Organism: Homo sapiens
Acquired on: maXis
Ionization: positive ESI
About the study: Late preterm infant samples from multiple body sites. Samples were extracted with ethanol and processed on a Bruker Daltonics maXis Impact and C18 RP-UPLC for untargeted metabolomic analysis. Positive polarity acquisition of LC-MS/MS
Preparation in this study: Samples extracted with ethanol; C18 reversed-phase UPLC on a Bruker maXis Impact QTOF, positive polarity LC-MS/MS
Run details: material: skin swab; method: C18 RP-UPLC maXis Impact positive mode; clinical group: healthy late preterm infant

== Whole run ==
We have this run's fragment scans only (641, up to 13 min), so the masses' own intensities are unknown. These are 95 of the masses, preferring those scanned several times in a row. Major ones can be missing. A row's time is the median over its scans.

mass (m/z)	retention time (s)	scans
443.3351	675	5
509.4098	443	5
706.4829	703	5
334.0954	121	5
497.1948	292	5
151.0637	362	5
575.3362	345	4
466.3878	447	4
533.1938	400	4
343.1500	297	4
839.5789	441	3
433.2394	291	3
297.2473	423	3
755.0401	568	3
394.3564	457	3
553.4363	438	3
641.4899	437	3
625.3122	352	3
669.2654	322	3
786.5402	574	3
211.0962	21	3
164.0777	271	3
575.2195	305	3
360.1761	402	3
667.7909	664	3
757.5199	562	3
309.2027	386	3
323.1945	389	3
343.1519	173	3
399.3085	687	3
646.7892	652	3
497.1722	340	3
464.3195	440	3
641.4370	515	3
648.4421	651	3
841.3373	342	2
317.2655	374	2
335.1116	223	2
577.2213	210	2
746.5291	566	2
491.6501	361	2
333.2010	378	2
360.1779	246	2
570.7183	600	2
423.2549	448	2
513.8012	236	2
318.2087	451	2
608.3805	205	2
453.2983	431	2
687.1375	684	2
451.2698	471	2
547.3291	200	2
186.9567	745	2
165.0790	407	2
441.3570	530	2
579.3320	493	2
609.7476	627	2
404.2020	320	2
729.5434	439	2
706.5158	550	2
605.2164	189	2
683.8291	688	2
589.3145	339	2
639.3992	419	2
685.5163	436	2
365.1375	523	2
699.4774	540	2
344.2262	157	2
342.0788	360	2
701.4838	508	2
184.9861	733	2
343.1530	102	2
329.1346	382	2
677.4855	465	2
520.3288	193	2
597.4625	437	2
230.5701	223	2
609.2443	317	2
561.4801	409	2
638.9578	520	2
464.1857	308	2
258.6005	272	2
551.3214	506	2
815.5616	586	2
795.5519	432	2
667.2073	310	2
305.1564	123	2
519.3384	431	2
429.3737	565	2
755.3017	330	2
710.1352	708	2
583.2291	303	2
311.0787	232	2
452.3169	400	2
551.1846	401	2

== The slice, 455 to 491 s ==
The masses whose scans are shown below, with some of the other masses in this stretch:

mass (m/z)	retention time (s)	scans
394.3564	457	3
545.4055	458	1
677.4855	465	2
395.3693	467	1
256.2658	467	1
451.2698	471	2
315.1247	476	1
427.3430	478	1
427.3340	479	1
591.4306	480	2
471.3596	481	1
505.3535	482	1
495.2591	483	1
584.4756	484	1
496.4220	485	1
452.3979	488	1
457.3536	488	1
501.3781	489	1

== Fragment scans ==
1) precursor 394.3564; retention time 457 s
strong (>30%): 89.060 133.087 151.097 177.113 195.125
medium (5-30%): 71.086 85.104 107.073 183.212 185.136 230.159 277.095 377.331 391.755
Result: Tentatively 2-[2-[2-(2-tridecoxyethoxy)ethoxy]ethoxy]ethanol, CCCCCCCCCCCCCOCCOCCOCCOCCO or a related isomer (C21H44O5, [M+NH4]+). This scan alone may not settle the call. (p = 0.58).
Assigned peaks: m/z 377.331 C21H45O5+ (loss of NH3); m/z 195.125 C8H19O5+ (loss of C13H29N); m/z 183.212 C13H27+; m/z 151.097 C6H15O4+; m/z 71.086 C5H11+

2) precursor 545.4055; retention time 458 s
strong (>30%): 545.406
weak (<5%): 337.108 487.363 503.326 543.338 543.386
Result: Ion formula probably C28H58NaO8+. Another ion of the same compound would help confirm this.

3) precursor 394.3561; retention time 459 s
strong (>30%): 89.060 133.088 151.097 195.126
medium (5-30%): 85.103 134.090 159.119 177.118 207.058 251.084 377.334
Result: C21H48NO5+; most likely C21H44O5 as [M+NH4]+. No structure assigned. This scan alone may not settle the call. (p = 0.91).
Candidates for C21H44O5 [M+NH4]+, with the chance of each: 2-[2-[2-(2-tridecoxyethoxy)ethoxy]ethoxy]ethanol, CCCCCCCCCCCCCOCCOCCOCCOCCO: 0.12; 2-[2-[2-(2-tridecan-7-yloxyethoxy)ethoxy]ethoxy]ethanol, CCCCCCC(CCCCCC)OCCOCCOCCOCCO: 0.06; CCCCCCCCCCCC(C)OCCOCCOCCOCCO (in silico): 0.04; something else: 0.78
Assigned peaks: m/z 159.119 C12H15+; m/z 151.097 C6H15O4+; m/z 85.103 C6H13+

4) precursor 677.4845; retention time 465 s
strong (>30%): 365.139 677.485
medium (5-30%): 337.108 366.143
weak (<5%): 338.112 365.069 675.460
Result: Ion formula probably C34H70NaO11+. Another ion of the same compound would help confirm this.

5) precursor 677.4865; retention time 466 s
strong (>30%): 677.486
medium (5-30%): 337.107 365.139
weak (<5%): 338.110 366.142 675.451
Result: Ion formula probably C34H70NaO11+. Another ion of the same compound would help confirm this.

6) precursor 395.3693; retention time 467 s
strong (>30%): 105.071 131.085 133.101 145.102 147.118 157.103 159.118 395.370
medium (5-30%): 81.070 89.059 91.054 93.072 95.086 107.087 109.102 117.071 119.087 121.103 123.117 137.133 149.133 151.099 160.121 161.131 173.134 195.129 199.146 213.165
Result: C29H47+; most likely C29H50O2 as [M+H-2H2O]+. No structure assigned. (p = 0.89).
Assigned peaks: m/z 395.370 precursor; m/z 213.165 C16H21+ (loss of C13H26); m/z 199.146 C15H19+ (loss of C14H28); m/z 173.134 C13H17+; m/z 161.131 C12H17+; m/z 159.118 C12H15+; m/z 157.103 C12H13+; m/z 149.133 C11H17+; m/z 147.118 C11H15+; m/z 145.102 C11H13+; m/z 137.133 C10H17+; m/z 133.101 C10H13+; m/z 131.085 C10H11+; m/z 123.117 C9H15+; m/z 121.103 C9H13+; m/z 119.087 C9H11+; m/z 117.071 C9H9+; m/z 109.102 C8H13+; m/z 107.087 C8H11+; m/z 105.071 C8H9+; m/z 95.086 C7H11+; m/z 91.054 C7H7+; m/z 81.070 C6H9+

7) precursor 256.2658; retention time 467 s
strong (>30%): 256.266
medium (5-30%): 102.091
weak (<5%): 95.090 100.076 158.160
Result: Ion formula probably C16H34NO+. (p = 0.59).
Candidates for C16H33NO [M+H]+, with the chance of each: Palmitamide, CCCCCCCCCCCCCCCC(N)=O: 0.15; something else: 0.85
Assigned peaks: m/z 256.266 precursor; m/z 102.091 C5H12NO+ (loss of C11H22); m/z 100.076 C5H10NO+ (loss of C11H24)

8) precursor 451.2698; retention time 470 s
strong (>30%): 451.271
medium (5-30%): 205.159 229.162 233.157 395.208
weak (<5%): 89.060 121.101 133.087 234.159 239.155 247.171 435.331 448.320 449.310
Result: Ion formula probably C23H40NaO7+. Another ion of the same compound would help confirm this. (p = 0.64).
Assigned peaks: m/z 451.271 precursor; m/z 395.208 C19H32NaO7+ (loss of C4H8); m/z 247.171 C16H23O2+; m/z 233.157 C15H21O2+; m/z 133.087 C6H13O3+; m/z 89.060 C4H9O2+

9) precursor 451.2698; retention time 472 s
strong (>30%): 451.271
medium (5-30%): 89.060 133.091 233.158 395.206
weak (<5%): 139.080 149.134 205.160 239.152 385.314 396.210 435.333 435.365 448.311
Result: C23H40NaO7+; most likely C23H40O7 as [M+Na]+. No structure assigned. Another ion of the same compound would help confirm this. (p = 0.78).
Assigned peaks: m/z 451.271 precursor; m/z 395.206 C19H32NaO7+ (loss of C4H8); m/z 239.152 C10H23O6+; m/z 205.160 C14H21O+; m/z 149.134 C11H17+; m/z 89.060 C4H9O2+

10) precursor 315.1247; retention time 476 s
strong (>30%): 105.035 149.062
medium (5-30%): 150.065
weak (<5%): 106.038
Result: Likely Diethylene glycol dibenzoate, O=C(OCCOCCOC(=O)c1ccccc1)c1ccccc1 or a close isomer (C18H18O5, [M+H]+). (p = 0.89).
Candidates for C18H18O5 [M+H]+, with the chance of each: Diethylene glycol dibenzoate, O=C(OCCOCCOC(=O)c1ccccc1)c1ccccc1: 0.45; something else: 0.55
Assigned peaks: m/z 149.062 C9H9O2+ (loss of C9H10O3); m/z 105.035 C7H5O+

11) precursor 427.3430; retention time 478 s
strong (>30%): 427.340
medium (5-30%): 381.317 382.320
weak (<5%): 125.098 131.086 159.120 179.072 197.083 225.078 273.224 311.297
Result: Formula candidates: C26H43N4O+, score 0.14.

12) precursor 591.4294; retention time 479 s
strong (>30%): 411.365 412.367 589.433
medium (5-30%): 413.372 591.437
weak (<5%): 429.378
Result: Ion formula C35H59O7+; adduct and structure open. This scan alone may not settle the call.

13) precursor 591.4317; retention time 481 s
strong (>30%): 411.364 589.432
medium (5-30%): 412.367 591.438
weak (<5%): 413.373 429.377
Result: Ion formula probably C35H59O7+. This scan alone may not settle the call. Much of the strong signal is not assigned to this ion.

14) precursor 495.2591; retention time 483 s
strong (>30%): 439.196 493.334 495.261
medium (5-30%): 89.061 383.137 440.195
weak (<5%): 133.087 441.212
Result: Neutral losses: C4H8 to 439.196. Low-mass fragments fit 89.061 C4H9O2+.

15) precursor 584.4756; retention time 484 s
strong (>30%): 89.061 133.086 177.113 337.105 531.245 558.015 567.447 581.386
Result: C30H66NO9+; most likely C30H62O9 as [M+NH4]+. No structure assigned. (p = 0.95).
Candidates for C30H62O9 [M+NH4]+, with the chance of each: CCCCCCCCCCCCCCOCCOCCOCCOCCOCCOCCOCCOCCO: 0.49; something else: 0.51
Assigned peaks: m/z 567.447 C30H63O9+ (loss of NH3); m/z 177.113 C8H17O4+; m/z 133.086 C6H13O3+; m/z 89.061 C4H9O2+

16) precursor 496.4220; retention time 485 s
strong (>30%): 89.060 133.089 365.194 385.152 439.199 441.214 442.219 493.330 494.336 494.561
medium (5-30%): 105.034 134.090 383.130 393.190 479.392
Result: Ion formula probably C26H58NO7+. This scan alone may not settle the call. Much of the strong signal is not assigned to this ion.

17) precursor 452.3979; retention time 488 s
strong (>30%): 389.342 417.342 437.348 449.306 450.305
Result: Ion formula probably C24H54NO6+. This scan alone may not settle the call. Much of the strong signal is not assigned to this ion.

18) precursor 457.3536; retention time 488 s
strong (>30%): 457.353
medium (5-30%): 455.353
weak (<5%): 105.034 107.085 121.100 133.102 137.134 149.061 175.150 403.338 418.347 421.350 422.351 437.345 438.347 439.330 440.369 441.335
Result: Neutral losses: HF to 437.345. Low-mass fragments fit 137.134 C10H17+.

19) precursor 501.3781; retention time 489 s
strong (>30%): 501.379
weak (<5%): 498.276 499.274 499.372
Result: Ion formula probably C26H54NaO7+. Another ion of the same compound would help confirm this.

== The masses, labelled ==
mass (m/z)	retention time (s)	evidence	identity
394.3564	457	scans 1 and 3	tentatively 2-[2-[2-(2-tridecoxyethoxy)ethoxy]ethoxy]ethanol or an isomer, C21H44O5 [M+NH4]+, usually a lab contaminant
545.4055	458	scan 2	tentatively C28H58NaO8+
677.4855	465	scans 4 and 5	tentatively C34H70NaO11+
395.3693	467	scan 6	probably C29H50O2 [M+H-2H2O]+
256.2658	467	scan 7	tentatively C16H34NO+
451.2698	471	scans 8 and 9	probably C23H40O7 [M+Na]+
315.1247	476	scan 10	likely Diethylene glycol dibenzoate or an isomer, C18H18O5 [M+H]+, usually a lab contaminant
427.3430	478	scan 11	unlabelled
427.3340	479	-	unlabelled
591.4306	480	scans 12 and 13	probably C35H59O7+
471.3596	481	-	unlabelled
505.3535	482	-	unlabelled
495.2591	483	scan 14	unlabelled
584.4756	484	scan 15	probably C30H62O9 [M+NH4]+
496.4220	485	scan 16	tentatively C26H58NO7+ (the spectrum may be mixed)
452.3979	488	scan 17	tentatively C24H54NO6+ (the spectrum may be mixed)
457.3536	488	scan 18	unlabelled
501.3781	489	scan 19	tentatively C26H54NaO7+